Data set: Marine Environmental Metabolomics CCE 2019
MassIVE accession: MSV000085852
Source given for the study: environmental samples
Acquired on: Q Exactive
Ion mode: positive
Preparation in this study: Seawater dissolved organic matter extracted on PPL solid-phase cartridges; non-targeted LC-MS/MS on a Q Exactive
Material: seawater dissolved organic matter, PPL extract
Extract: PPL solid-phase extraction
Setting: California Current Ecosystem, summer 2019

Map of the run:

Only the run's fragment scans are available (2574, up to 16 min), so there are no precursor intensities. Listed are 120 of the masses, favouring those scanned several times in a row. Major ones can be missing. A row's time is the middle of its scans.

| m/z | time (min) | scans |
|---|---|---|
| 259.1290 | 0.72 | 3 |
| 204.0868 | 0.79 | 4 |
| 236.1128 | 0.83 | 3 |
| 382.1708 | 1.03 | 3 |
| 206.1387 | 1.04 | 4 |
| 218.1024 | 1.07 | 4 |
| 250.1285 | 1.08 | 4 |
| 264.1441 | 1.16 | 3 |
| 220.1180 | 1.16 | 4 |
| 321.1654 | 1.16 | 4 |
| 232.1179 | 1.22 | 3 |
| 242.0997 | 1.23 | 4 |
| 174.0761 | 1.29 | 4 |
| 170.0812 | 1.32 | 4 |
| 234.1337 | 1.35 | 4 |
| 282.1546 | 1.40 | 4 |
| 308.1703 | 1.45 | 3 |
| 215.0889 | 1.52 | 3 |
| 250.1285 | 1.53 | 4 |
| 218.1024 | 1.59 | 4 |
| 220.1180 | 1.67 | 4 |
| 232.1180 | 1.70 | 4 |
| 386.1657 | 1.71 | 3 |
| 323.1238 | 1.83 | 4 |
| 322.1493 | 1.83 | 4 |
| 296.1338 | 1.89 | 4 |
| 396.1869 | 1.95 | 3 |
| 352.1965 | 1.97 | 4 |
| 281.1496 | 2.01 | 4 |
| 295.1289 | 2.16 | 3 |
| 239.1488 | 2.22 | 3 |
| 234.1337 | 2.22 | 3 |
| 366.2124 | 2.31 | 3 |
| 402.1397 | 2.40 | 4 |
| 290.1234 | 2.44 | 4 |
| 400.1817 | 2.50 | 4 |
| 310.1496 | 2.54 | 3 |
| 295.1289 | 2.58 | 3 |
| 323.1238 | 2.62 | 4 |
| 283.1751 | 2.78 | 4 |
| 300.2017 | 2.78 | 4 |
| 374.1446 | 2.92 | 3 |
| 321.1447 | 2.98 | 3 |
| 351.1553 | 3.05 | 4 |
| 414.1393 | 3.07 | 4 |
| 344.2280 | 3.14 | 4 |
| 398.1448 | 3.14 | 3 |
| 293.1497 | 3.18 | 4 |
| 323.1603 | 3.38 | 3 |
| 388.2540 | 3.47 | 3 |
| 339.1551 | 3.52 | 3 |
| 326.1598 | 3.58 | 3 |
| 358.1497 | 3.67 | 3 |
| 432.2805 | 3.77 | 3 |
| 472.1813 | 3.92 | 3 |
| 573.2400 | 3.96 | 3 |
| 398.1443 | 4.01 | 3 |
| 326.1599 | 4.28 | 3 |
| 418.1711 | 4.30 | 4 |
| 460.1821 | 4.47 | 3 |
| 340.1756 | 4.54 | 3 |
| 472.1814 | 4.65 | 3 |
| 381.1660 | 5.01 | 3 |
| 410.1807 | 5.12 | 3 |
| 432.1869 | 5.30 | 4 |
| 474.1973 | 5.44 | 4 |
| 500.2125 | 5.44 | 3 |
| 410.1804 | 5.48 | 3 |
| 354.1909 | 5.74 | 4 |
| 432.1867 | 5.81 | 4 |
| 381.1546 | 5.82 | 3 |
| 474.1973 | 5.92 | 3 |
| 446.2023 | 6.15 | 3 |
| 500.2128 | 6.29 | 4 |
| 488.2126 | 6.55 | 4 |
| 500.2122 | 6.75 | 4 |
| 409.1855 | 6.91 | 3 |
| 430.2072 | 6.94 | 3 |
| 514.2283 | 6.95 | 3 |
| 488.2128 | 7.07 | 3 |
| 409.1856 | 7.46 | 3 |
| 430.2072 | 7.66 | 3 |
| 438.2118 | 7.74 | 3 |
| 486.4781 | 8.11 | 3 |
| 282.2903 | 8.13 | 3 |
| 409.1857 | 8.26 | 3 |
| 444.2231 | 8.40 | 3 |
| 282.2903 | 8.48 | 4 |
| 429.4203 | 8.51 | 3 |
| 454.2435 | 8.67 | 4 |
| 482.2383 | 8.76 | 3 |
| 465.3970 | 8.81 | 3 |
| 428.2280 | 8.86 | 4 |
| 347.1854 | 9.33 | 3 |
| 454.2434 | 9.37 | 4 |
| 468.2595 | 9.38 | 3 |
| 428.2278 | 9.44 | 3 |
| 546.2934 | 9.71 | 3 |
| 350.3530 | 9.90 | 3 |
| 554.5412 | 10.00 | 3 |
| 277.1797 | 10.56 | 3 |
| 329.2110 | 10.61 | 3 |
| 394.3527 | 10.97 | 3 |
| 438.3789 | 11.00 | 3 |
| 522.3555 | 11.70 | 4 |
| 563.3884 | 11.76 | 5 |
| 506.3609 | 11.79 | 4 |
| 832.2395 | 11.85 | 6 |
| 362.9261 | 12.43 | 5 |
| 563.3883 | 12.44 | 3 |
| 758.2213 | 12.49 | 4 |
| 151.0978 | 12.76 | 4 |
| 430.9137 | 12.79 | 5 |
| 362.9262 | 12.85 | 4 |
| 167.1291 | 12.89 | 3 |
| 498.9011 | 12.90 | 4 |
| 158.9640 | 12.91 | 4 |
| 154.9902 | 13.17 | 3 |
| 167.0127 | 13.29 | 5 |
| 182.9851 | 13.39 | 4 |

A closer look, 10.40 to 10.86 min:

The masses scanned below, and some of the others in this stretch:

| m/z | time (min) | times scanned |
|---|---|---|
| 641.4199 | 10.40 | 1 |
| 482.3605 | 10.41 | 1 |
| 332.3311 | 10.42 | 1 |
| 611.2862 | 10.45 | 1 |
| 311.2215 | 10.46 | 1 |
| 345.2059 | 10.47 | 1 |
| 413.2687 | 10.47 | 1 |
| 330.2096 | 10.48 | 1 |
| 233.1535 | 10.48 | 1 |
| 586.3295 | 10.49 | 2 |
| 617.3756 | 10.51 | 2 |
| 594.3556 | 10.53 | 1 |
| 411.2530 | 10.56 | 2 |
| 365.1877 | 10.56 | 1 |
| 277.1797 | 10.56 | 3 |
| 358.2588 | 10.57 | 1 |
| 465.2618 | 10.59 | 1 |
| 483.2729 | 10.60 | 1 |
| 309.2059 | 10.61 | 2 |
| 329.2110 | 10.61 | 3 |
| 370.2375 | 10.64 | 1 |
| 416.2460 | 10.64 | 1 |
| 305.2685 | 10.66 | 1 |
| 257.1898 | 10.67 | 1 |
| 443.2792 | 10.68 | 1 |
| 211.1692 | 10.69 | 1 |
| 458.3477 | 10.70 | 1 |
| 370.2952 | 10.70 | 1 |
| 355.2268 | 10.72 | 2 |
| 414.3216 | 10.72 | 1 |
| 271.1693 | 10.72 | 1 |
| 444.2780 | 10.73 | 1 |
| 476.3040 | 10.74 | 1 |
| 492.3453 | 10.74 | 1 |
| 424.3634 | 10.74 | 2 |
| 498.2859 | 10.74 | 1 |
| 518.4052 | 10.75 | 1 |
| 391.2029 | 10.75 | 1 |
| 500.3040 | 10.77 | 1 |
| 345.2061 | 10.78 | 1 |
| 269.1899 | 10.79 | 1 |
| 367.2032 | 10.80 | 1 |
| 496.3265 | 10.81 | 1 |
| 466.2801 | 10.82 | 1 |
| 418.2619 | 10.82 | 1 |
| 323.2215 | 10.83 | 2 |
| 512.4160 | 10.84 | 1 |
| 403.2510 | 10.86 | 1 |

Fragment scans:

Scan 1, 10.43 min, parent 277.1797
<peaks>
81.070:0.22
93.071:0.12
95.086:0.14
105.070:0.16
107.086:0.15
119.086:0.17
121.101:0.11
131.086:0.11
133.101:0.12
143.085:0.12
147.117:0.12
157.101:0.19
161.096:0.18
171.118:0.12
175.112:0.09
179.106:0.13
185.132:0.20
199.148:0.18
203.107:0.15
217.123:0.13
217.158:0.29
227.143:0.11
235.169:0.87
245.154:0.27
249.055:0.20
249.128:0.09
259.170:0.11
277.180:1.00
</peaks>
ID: Ion formula C17H25O3+; adduct and structure open. Confidence 0.99.
Peak formulas, by exact mass:
  81.070 = C6H9+
  93.071 = C7H9+
  95.086 = C7H11+
  105.070 = C8H9+
  107.086 = C8H11+
  119.086 = C9H11+
  121.101 = C9H13+
  131.086 = C10H11+
  133.101 = C10H13+
  143.085 = C11H11+
  147.117 = C11H15+
  157.101 = C12H13+
  161.096 = C11H13O+
  171.118 = C13H15+
  175.112 = C12H15O+
  185.132 = C14H17+ (C3H8O3 lost)
  199.148 = C15H19+ (C2H6O3 lost)
  203.107 = C13H15O2+ (C4H10O lost)
  217.123 = C14H17O2+ (C3H8O lost)
  217.158 = C15H21O+ (C2H4O2 lost)
  227.143 = C16H19O+
  235.169 = C15H23O2+ (C2H2O lost)
  245.154 = C16H21O2+ (CH4O lost)
  259.170 = C17H23O2+ (H2O lost)
  277.180 = precursor

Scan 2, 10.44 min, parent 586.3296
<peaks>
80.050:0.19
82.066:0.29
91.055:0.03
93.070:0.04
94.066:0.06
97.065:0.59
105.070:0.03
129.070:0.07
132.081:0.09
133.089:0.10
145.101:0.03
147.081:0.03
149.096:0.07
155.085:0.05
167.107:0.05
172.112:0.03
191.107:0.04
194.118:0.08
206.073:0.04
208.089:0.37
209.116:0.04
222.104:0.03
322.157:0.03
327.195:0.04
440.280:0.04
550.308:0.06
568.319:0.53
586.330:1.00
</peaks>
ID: Ranked ion formulas (unconfirmed): C33H49NO6P+ 0.84; C35H44N3O5+ 0.09. If C33H49NO6P+: assigned product ions: 568.319 C33H47NO5P+, 550.308 C33H45NO4P+, 327.195 C14H32O6P+, 322.157 C17H25NO3P+, 194.118 C11H16NO2+, 191.107 C12H15O2+, 172.112 C12H14N+, 167.107 C10H15O2+, 155.085 C12H11+, 149.096 C10H13O+, 147.081 C10H11O+, 145.101 C11H13+, 132.081 C9H10N+, 129.070 C10H9+, 105.070 C8H9+, 97.065 C6H9O+, 94.066 C6H8N+, 93.070 C7H9+, 91.055 C7H7+, 82.066 C5H8N+, 80.050 C5H6N+. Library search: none.

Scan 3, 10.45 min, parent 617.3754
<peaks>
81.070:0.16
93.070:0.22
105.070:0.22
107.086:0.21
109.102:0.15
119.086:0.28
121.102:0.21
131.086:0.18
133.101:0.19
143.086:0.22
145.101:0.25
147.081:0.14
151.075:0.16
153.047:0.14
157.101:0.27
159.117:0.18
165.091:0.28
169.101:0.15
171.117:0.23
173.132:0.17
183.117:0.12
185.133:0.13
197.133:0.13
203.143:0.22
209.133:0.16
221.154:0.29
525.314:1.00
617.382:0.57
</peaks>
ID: Small ions: 173.132 C13H17+, 171.117 C13H15+, 169.101 C13H13+, 157.101 C12H13+, 145.101 C11H13+, 143.086 C11H11+, 133.101 C10H13+, 131.086 C10H11+, 121.102 C9H13+, 119.086 C9H11+, 109.102 C8H13+, 107.086 C8H11+, 105.070 C8H9+, 93.070 C7H9+, 81.070 C6H9+. Ranked ion formulas (unconfirmed): C29H53N4O10+ 0.12. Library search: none.

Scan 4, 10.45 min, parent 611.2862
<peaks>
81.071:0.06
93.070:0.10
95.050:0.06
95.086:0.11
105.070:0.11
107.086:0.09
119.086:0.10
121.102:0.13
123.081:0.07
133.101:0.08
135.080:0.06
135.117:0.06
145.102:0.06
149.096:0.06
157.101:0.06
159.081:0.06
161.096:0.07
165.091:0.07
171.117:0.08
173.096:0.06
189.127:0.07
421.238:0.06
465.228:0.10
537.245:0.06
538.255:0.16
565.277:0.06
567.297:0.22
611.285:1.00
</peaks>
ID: Ion formula probably C34H43O10+. Confidence 0.60.
Peak formulas, by exact mass:
  81.071 = C6H9+
  93.070 = C7H9+
  95.050 = C6H7O+
  95.086 = C7H11+
  105.070 = C8H9+
  107.086 = C8H11+
  119.086 = C9H11+
  121.102 = C9H13+
  123.081 = C8H11O+
  133.101 = C10H13+
  135.080 = C9H11O+
  135.117 = C10H15+
  145.102 = C11H13+
  149.096 = C10H13O+
  157.101 = C12H13+
  159.081 = C11H11O+
  161.096 = C11H13O+
  165.091 = C10H13O2+
  171.117 = C13H15+
  173.096 = C12H13O+
  189.127 = C13H17O+
  421.238 = C27H33O4+
  465.228 = C28H33O6+
  567.297 = C33H43O8+ (CO2 lost)
  611.285 = precursor

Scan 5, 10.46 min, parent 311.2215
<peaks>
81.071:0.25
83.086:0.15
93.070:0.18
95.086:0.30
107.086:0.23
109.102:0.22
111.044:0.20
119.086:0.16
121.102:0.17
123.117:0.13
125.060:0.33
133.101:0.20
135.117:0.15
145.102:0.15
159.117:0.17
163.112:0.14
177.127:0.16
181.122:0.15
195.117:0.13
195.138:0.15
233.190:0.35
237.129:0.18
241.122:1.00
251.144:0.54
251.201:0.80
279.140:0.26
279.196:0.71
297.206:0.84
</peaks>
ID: Ion formula C18H31O4+; adduct and structure open. Confidence 0.91.
Peak formulas, by exact mass:
  81.071 = C6H9+
  83.086 = C6H11+
  93.070 = C7H9+
  95.086 = C7H11+
  107.086 = C8H11+
  109.102 = C8H13+
  111.044 = C6H7O2+
  119.086 = C9H11+
  121.102 = C9H13+
  123.117 = C9H15+
  125.060 = C7H9O2+
  133.101 = C10H13+
  135.117 = C10H15+
  145.102 = C11H13+
  159.117 = C12H15+
  163.112 = C11H15O+
  177.127 = C12H17O+
  181.122 = C11H17O2+
  195.117 = C15H15+
  195.138 = C12H19O2+
  233.190 = C16H25O+ (C2H6O3 lost)
  251.201 = C16H27O2+ (C2H4O2 lost)
  279.196 = C17H27O3+ (CH4O lost)
  297.206 = C17H29O4+ (CH2 lost)

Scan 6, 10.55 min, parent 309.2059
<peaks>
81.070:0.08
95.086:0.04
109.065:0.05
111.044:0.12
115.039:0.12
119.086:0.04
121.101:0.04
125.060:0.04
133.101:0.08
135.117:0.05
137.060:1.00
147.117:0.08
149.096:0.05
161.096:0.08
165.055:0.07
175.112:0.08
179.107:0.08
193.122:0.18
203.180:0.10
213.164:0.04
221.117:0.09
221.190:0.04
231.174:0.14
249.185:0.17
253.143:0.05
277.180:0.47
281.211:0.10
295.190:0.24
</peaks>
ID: C18H29O4+; most likely C18H28O4 as [M+H]+. No structure assigned. Confidence 0.79.
Peak formulas, by exact mass:
  81.070 = C6H9+
  95.086 = C7H11+
  109.065 = C7H9O+
  111.044 = C6H7O2+
  115.039 = C5H7O3+
  119.086 = C9H11+
  121.101 = C9H13+
  133.101 = C10H13+
  135.117 = C10H15+
  137.060 = C8H9O2+
  147.117 = C11H15+
  149.096 = C10H13O+
  161.096 = C11H13O+
  165.055 = C9H9O3+
  175.112 = C12H15O+
  179.107 = C11H15O2+
  193.122 = C12H17O2+
  203.180 = C15H23+
  221.117 = C13H17O3+ (C5H12O lost)
  231.174 = C16H23O+ (C2H6O3 lost)
  249.185 = C16H25O2+ (C2H4O2 lost)
  253.143 = C14H21O4+ (C4H8 lost)
  277.180 = C17H25O3+ (CH4O lost)
  281.211 = C17H29O3+ (CO lost)
  295.190 = C17H27O4+ (CH2 lost)

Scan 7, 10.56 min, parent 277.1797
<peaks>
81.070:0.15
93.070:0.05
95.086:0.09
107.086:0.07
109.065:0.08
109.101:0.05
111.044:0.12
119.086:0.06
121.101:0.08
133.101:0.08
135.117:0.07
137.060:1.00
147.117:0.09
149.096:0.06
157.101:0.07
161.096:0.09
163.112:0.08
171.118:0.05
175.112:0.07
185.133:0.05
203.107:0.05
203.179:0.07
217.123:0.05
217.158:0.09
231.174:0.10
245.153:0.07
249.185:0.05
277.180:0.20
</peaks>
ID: Ion formula C17H25O3+; adduct and structure open. Confidence 1.00.
Peak formulas, by exact mass:
  81.070 = C6H9+
  93.070 = C7H9+
  95.086 = C7H11+
  107.086 = C8H11+
  109.065 = C7H9O+
  109.101 = C8H13+
  111.044 = C6H7O2+
  119.086 = C9H11+
  121.101 = C9H13+
  133.101 = C10H13+
  135.117 = C10H15+
  137.060 = C8H9O2+
  147.117 = C11H15+
  149.096 = C10H13O+
  157.101 = C12H13+
  161.096 = C11H13O+
  163.112 = C11H15O+
  171.118 = C13H15+
  175.112 = C12H15O+
  185.133 = C14H17+ (C3H8O3 lost)
  203.107 = C13H15O2+ (C4H10O lost)
  203.179 = C15H23+ (C2H2O3 lost)
  217.123 = C14H17O2+ (C3H8O lost)
  231.174 = C16H23O+ (CH2O2 lost)
  249.185 = C16H25O2+ (CO lost)
  277.180 = precursor

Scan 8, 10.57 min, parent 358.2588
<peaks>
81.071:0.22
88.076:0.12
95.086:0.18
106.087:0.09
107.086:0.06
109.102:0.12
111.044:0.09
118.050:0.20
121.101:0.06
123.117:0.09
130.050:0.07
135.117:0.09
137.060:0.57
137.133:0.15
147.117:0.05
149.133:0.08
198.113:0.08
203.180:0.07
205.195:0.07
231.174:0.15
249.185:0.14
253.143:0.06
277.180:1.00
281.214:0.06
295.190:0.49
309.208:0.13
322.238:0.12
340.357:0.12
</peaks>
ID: C19H36NO5+; most likely C19H32O5 as [M+NH4]+. No structure assigned. Confidence 0.95.
Peak formulas, by exact mass:
  81.071 = C6H9+
  95.086 = C7H11+
  107.086 = C8H11+
  109.102 = C8H13+
  111.044 = C6H7O2+
  121.101 = C9H13+
  123.117 = C9H15+
  135.117 = C10H15+
  137.060 = C8H9O2+
  137.133 = C10H17+
  147.117 = C11H15+
  149.133 = C11H17+
  198.113 = C10H16NO3+
  205.195 = C15H25+
  231.174 = C16H23O+
  249.185 = C16H25O2+
  277.180 = C17H25O3+
  295.190 = C17H27O4+
  309.208 = C18H29O4+
  322.238 = C19H32NO3+ (2 H2O lost)
Candidates for C19H32O5 [M+NH4]+, with the chance of each:
  38% COC(=O)CCCCCCCCCCC1(OC)OC(=O)C(C)=C1C
  62% something else

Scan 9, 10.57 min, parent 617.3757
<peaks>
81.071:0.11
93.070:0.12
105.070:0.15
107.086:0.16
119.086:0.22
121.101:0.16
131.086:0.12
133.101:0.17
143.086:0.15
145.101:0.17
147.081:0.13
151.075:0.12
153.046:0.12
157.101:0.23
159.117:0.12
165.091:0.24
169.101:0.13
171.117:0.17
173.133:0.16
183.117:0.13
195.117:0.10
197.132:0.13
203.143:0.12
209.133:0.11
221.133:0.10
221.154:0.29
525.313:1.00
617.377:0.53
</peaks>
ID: Small ions: 173.133 C13H17+, 171.117 C13H15+, 169.101 C13H13+, 159.117 C12H15+, 157.101 C12H13+, 145.101 C11H13+, 143.086 C11H11+, 133.101 C10H13+, 131.086 C10H11+, 121.101 C9H13+, 119.086 C9H11+, 107.086 C8H11+, 105.070 C8H9+, 93.070 C7H9+, 81.071 C6H9+. Ranked ion formulas (unconfirmed): C39H54O4P+ 0.21; C29H53N4O10+ 0.10. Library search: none.

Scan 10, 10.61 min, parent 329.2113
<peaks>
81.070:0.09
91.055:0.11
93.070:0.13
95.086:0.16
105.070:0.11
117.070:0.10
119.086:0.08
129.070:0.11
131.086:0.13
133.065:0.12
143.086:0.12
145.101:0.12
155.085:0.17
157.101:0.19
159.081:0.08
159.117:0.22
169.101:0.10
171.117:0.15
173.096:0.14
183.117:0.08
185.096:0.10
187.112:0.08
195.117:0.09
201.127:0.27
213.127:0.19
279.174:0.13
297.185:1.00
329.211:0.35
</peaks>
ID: Ion formula C21H29O3+; adduct and structure open. Confidence 1.00.
Peak formulas, by exact mass:
  81.070 = C6H9+
  91.055 = C7H7+
  93.070 = C7H9+
  95.086 = C7H11+
  105.070 = C8H9+
  117.070 = C9H9+
  119.086 = C9H11+
  129.070 = C10H9+
  131.086 = C10H11+
  133.065 = C9H9O+
  143.086 = C11H11+
  145.101 = C11H13+
  155.085 = C12H11+
  157.101 = C12H13+
  159.081 = C11H11O+
  159.117 = C12H15+
  169.101 = C13H13+
  171.117 = C13H15+
  173.096 = C12H13O+
  183.117 = C14H15+
  185.096 = C13H13O+
  187.112 = C13H15O+
  195.117 = C15H15+
  201.127 = C14H17O+
  213.127 = C15H17O+
  279.174 = C20H23O+
  297.185 = C20H25O2+ (CH4O lost)
  329.211 = precursor

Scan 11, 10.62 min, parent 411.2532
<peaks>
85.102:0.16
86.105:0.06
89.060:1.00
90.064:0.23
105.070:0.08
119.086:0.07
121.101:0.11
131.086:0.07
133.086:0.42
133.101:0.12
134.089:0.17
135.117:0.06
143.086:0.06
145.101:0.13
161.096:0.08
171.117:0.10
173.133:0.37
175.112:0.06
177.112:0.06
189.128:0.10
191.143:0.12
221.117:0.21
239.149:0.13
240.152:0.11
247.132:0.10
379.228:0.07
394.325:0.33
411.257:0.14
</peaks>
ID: Ion formula C26H35O4+; adduct and structure open. Confidence 0.94.
Peak formulas, by exact mass:
  85.102 = C6H13+
  105.070 = C8H9+
  119.086 = C9H11+
  121.101 = C9H13+
  131.086 = C10H11+
  133.101 = C10H13+
  135.117 = C10H15+
  143.086 = C11H11+
  145.101 = C11H13+
  161.096 = C11H13O+
  171.117 = C13H15+
  173.133 = C13H17+
  175.112 = C12H15O+
  189.128 = C13H17O+
  191.143 = C13H19O+
  221.117 = C13H17O3+
  240.152 = C17H20O+•
  379.228 = C25H31O3+ (CH4O lost)
  411.257 = precursor

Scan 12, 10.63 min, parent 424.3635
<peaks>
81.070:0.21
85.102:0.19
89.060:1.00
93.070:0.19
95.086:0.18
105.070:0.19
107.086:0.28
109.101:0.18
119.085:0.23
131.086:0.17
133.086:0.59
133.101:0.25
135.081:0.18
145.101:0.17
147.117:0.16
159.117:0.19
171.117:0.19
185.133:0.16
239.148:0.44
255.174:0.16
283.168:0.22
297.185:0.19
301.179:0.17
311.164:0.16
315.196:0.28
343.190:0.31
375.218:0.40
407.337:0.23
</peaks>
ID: [M+NH4]+ of C22H46O6; a weak lead is Laureth-5, CCCCCCCCCCCCOCCOCCOCCOCCOCCO or something close to it. Confidence 0.60.
Peak formulas, by exact mass:
  81.070 = C6H9+
  85.102 = C6H13+
  93.070 = C7H9+
  95.086 = C7H11+
  105.070 = C8H9+
  107.086 = C8H11+
  109.101 = C8H13+
  119.085 = C9H11+
  131.086 = C10H11+
  133.101 = C10H13+
  135.081 = C9H11O+
  145.101 = C11H13+
  147.117 = C11H15+
  159.117 = C12H15+
  171.117 = C13H15+
  185.133 = C14H17+
  407.337 = C22H47O6+ (NH3 lost)

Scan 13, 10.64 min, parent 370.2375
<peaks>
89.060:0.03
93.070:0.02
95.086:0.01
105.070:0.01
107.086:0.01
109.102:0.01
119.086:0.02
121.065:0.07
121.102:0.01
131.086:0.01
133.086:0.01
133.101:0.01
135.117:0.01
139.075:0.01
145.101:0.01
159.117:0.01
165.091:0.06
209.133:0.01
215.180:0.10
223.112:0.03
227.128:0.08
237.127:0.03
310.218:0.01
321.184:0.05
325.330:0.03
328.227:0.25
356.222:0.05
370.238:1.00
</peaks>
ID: Ion formula C23H32NO3+; adduct and structure open. Confidence 1.00.
Peak formulas, by exact mass:
  93.070 = C7H9+
  95.086 = C7H11+
  105.070 = C8H9+
  107.086 = C8H11+
  109.102 = C8H13+
  119.086 = C9H11+
  121.065 = C8H9O+
  121.102 = C9H13+
  131.086 = C10H11+
  133.101 = C10H13+
  135.117 = C10H15+
  139.075 = C8H11O2+
  145.101 = C11H13+
  159.117 = C12H15+
  165.091 = C10H13O2+
  209.133 = C16H17+
  215.180 = C16H23+
  223.112 = C16H15O+
  237.127 = C17H17O+
  310.218 = C21H28NO+ (C2H4O2 lost)
  328.227 = C21H30NO2+ (C2H2O lost)
  356.222 = C22H30NO3+ (CH2 lost)
  370.238 = precursor

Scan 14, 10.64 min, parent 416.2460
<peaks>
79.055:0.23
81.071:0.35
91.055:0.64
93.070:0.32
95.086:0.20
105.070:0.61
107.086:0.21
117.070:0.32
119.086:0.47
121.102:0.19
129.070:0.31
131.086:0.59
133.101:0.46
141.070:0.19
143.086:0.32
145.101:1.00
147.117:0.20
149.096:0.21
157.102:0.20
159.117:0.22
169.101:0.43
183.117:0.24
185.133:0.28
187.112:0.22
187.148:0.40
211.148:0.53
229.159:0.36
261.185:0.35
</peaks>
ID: C21H38NO5S+; most likely C21H34O5S as [M+NH4]+. No structure assigned. Confidence 0.75.
Peak formulas, by exact mass:
  79.055 = C6H7+
  81.071 = C6H9+
  91.055 = C7H7+
  93.070 = C7H9+
  95.086 = C7H11+
  105.070 = C8H9+
  107.086 = C8H11+
  117.070 = C9H9+
  119.086 = C9H11+
  121.102 = C9H13+
  129.070 = C10H9+
  131.086 = C10H11+
  133.101 = C10H13+
  141.070 = C11H9+
  143.086 = C11H11+
  145.101 = C11H13+
  147.117 = C11H15+
  149.096 = C10H13O+
  157.102 = C12H13+
  159.117 = C12H15+
  169.101 = C13H13+
  183.117 = C14H15+
  185.133 = C14H17+
  187.112 = C13H15O+
  187.148 = C14H19+
  211.148 = C16H19+
  261.185 = C17H25O2+

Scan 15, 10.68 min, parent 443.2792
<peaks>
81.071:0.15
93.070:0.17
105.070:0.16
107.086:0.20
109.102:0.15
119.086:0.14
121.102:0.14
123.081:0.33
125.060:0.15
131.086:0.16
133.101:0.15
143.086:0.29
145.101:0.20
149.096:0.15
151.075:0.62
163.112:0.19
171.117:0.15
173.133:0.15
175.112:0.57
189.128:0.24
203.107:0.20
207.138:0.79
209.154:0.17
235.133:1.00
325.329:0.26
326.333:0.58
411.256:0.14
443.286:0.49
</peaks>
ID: Ion formula probably C27H39O5+. Confidence 0.81.
Peak formulas, by exact mass:
  81.071 = C6H9+
  93.070 = C7H9+
  105.070 = C8H9+
  107.086 = C8H11+
  109.102 = C8H13+
  119.086 = C9H11+
  121.102 = C9H13+
  123.081 = C8H11O+
  125.060 = C7H9O2+
  131.086 = C10H11+
  133.101 = C10H13+
  143.086 = C11H11+
  145.101 = C11H13+
  149.096 = C10H13O+
  151.075 = C9H11O2+
  163.112 = C11H15O+
  171.117 = C13H15+
  173.133 = C13H17+
  175.112 = C12H15O+
  189.128 = C13H17O+
  203.107 = C13H15O2+
  207.138 = C13H19O2+
  209.154 = C13H21O2+
  235.133 = C14H19O3+
  443.286 = precursor

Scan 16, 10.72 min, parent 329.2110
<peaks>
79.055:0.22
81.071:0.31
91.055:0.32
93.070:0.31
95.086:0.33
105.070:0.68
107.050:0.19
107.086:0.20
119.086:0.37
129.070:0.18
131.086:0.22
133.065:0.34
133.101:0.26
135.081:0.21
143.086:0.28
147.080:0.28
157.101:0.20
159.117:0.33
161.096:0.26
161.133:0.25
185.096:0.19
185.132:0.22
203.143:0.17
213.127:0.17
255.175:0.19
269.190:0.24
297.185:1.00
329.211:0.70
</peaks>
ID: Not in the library, but it fragments like Kahweol (CC12C=Cc3occc3C1CCC13CC(CCC12)C(O)(CO)C3) offset by +14.0157 = +CH2. That gives C21H28O3 ([M+H]+). The formula is firmer than the structure.
Peak formulas, by exact mass:
  79.055 = C6H7+
  81.071 = C6H9+
  91.055 = C7H7+
  93.070 = C7H9+
  95.086 = C7H11+
  105.070 = C8H9+
  107.086 = C8H11+
  119.086 = C9H11+
  129.070 = C10H9+
  131.086 = C10H11+
  133.065 = C9H9O+
  133.101 = C10H13+
  135.081 = C9H11O+
  143.086 = C11H11+
  147.080 = C10H11O+
  157.101 = C12H13+
  159.117 = C12H15+
  161.096 = C11H13O+
  161.133 = C12H17+
  185.096 = C13H13O+
  185.132 = C14H17+
  203.143 = C14H19O+
  213.127 = C15H17O+
  297.185 = C20H25O2+ (CH4O lost)
  329.211 = precursor

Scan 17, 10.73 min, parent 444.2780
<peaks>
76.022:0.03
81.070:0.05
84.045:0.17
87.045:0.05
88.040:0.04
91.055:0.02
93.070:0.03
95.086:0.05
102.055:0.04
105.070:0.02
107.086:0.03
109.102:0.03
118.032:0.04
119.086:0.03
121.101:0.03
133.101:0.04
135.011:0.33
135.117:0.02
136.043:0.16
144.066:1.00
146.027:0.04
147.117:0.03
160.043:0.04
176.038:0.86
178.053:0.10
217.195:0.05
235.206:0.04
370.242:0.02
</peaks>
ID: C23H42NO5S+ fits the precursor's mass; [M+H]+ of C23H41NO5S. Structure not assigned.
Peak formulas, by exact mass:
  81.070 = C6H9+
  84.045 = C4H6NO+
  87.045 = C4H7O2+
  95.086 = C7H11+
  133.101 = C10H13+
  135.011 = C4H7O3S+
  136.043 = C4H10NO2S+
  144.066 = C6H10NO3+
  146.027 = C5H8NO2S+
  160.043 = C6H10NO2S+
  176.038 = C6H10NO3S+
  178.053 = C6H12NO3S+
  217.195 = C16H25+

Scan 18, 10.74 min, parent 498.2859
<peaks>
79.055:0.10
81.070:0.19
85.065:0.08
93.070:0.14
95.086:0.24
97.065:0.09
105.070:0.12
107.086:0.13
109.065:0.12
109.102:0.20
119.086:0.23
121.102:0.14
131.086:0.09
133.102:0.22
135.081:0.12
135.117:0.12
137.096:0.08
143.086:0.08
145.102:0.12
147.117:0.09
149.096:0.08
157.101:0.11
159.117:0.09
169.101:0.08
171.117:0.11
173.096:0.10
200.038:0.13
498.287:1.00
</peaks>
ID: Ranked ion formulas (unconfirmed): C29H40NO6+ 0.50. If C29H40NO6+: assigned ions: 173.096 C12H13O+, 171.117 C13H15+, 169.101 C13H13+, 159.117 C12H15+, 157.101 C12H13+, 149.096 C10H13O+, 147.117 C11H15+, 145.102 C11H13+, 143.086 C11H11+, 137.096 C9H13O+, 135.117 C10H15+, 135.081 C9H11O+, 133.102 C10H13+, 131.086 C10H11+, 121.102 C9H13+, 119.086 C9H11+, 109.102 C8H13+, 109.065 C7H9O+, 107.086 C8H11+, 105.070 C8H9+, 97.065 C6H9O+, 95.086 C7H11+, 93.070 C7H9+, 85.065 C5H9O+, 81.070 C6H9+, 79.055 C6H7+. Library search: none.

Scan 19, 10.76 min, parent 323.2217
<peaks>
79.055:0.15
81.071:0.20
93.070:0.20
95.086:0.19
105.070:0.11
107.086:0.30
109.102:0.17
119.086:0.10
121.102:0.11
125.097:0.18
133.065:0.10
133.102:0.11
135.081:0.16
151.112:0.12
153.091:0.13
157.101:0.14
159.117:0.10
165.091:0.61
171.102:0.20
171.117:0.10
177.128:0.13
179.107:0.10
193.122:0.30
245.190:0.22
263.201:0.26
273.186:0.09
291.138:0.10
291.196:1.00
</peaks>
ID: Ion formula C19H31O4+; adduct and structure open. Confidence 1.00.
Peak formulas, by exact mass:
  79.055 = C6H7+
  81.071 = C6H9+
  93.070 = C7H9+
  95.086 = C7H11+
  105.070 = C8H9+
  107.086 = C8H11+
  109.102 = C8H13+
  119.086 = C9H11+
  121.102 = C9H13+
  125.097 = C8H13O+
  133.065 = C9H9O+
  133.102 = C10H13+
  135.081 = C9H11O+
  151.112 = C10H15O+
  153.091 = C9H13O2+
  157.101 = C12H13+
  159.117 = C12H15+
  165.091 = C10H13O2+
  171.102 = C9H15O3+
  171.117 = C13H15+
  177.128 = C12H17O+
  179.107 = C11H15O2+
  193.122 = C12H17O2+
  245.190 = C17H25O+ (C2H6O3 lost)
  263.201 = C17H27O2+ (C2H4O2 lost)
  273.186 = C18H25O2+
  291.196 = C18H27O3+ (CH4O lost)

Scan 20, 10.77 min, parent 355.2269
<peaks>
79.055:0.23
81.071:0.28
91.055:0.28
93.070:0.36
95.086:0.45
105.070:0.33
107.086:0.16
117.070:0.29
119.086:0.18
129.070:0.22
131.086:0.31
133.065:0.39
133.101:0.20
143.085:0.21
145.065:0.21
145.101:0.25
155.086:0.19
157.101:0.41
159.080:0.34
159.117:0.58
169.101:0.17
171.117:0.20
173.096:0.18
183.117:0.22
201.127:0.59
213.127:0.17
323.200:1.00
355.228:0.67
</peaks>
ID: Ion formula C23H31O3+; adduct and structure open. Confidence 1.00.
Peak formulas, by exact mass:
  79.055 = C6H7+
  81.071 = C6H9+
  91.055 = C7H7+
  93.070 = C7H9+
  95.086 = C7H11+
  105.070 = C8H9+
  107.086 = C8H11+
  117.070 = C9H9+
  119.086 = C9H11+
  129.070 = C10H9+
  131.086 = C10H11+
  133.065 = C9H9O+
  133.101 = C10H13+
  143.085 = C11H11+
  145.065 = C10H9O+
  145.101 = C11H13+
  155.086 = C12H11+
  157.101 = C12H13+
  159.080 = C11H11O+
  159.117 = C12H15+
  169.101 = C13H13+
  171.117 = C13H15+
  173.096 = C12H13O+
  183.117 = C14H15+
  201.127 = C14H17O+
  213.127 = C15H17O+
  355.228 = precursor

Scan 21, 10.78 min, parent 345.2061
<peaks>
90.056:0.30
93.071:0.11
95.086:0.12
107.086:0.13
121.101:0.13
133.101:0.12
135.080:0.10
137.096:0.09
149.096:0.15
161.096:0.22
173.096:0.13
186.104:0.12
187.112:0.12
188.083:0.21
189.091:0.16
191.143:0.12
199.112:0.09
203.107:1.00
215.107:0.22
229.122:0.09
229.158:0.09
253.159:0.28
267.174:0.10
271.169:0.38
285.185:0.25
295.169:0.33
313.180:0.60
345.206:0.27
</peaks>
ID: Ion formula C21H29O4+; adduct and structure open. Confidence 0.99.
Peak formulas, by exact mass:
  93.071 = C7H9+
  95.086 = C7H11+
  107.086 = C8H11+
  121.101 = C9H13+
  133.101 = C10H13+
  135.080 = C9H11O+
  137.096 = C9H13O+
  149.096 = C10H13O+
  161.096 = C11H13O+
  173.096 = C12H13O+
  186.104 = C13H14O+•
  187.112 = C13H15O+
  188.083 = C12H12O2+•
  189.091 = C12H13O2+
  191.143 = C13H19O+
  199.112 = C14H15O+
  203.107 = C13H15O2+
  215.107 = C14H15O2+
  253.159 = C18H21O+ (C3H8O3 lost)
  271.169 = C18H23O2+ (C3H6O2 lost)
  285.185 = C19H25O2+ (C2H4O2 lost)
  295.169 = C20H23O2+
  313.180 = C20H25O3+ (CH4O lost)
  345.206 = precursor

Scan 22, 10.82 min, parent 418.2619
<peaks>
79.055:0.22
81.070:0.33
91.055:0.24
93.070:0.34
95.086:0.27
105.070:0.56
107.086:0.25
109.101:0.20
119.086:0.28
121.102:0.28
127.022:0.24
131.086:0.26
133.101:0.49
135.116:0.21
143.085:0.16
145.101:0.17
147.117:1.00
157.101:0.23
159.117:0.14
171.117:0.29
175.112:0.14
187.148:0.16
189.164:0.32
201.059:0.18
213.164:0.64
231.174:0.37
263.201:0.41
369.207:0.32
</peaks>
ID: Ranked ion formulas (unconfirmed): C21H40NO5S+ 0.62; C24H37ClN3O+ 0.38. If C21H40NO5S+: fragment formulas: 263.201 C17H27O2+, 213.164 C16H21+, 201.059 C9H13O3S+, 189.164 C14H21+, 187.148 C14H19+, 175.112 C12H15O+, 171.117 C13H15+, 159.117 C12H15+, 157.101 C12H13+, 147.117 C11H15+, 145.101 C11H13+, 143.085 C11H11+, 135.116 C10H15+, 133.101 C10H13+, 131.086 C10H11+, 127.022 C6H7OS+, 121.102 C9H13+, 119.086 C9H11+, 109.101 C8H13+, 107.086 C8H11+, 105.070 C8H9+, 95.086 C7H11+, 93.070 C7H9+, 91.055 C7H7+, 81.070 C6H9+, 79.055 C6H7+. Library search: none.

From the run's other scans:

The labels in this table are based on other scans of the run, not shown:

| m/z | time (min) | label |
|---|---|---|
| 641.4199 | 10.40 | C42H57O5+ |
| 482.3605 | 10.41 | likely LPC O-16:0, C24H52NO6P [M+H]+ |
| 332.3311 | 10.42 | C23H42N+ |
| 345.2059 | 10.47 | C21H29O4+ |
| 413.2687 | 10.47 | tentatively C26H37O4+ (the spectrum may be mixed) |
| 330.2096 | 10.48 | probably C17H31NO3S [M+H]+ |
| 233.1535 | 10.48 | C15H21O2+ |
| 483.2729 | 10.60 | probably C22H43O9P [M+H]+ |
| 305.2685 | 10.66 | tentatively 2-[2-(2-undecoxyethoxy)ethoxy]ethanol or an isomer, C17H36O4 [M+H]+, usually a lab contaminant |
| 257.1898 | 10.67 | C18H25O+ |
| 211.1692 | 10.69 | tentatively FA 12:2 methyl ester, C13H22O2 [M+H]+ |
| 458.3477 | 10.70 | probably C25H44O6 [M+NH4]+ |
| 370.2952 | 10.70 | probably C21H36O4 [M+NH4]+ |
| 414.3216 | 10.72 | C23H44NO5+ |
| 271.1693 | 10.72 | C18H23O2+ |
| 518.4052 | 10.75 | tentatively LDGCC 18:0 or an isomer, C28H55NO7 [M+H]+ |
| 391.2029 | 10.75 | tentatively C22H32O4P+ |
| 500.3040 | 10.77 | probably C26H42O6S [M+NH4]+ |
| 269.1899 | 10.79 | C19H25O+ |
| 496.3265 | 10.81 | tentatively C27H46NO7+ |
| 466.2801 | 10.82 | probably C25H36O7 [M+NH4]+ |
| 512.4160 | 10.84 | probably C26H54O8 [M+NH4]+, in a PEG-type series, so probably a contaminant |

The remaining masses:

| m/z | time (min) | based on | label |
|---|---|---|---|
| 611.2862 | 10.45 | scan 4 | tentatively C34H43O10+ |
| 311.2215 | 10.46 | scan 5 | C18H31O4+ |
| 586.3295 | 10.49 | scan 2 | unlabelled |
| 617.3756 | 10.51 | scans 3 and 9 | unlabelled |
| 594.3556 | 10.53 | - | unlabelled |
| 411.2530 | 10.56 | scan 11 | C26H35O4+ |
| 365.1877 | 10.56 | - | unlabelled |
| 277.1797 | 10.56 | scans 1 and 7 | C17H25O3+ |
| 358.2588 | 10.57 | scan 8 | probably C19H32O5 [M+NH4]+ |
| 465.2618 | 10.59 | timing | probably [M+H-H2O]+ of the molecule that gives 483.2729 (C22H43O9P) |
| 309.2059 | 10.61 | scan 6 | probably C18H28O4 [M+H]+ |
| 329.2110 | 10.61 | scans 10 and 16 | probably C21H28O3 [M+H]+ |
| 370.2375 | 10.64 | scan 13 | C23H32NO3+ |
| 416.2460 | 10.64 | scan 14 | probably C21H34O5S [M+NH4]+ |
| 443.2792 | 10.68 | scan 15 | tentatively C27H39O5+ |
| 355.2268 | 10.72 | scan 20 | C23H31O3+ |
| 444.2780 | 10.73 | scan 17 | probably C23H41NO5S [M+H]+ |
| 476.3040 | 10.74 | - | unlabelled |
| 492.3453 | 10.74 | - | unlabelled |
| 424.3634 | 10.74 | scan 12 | tentatively Laureth-5 or an isomer, C22H46O6 [M+NH4]+, usually a lab contaminant |
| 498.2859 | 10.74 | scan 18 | unlabelled |
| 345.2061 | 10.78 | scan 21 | C21H29O4+ |
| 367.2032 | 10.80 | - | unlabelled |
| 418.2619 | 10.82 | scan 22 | unlabelled |
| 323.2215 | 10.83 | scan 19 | C19H31O4+ |
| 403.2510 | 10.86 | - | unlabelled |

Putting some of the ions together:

- At 10.60 min, 2 masses probably come from one molecule, C22H43O9P: 483.2729 [M+H]+ and 465.2618 [M+H-H2O]+.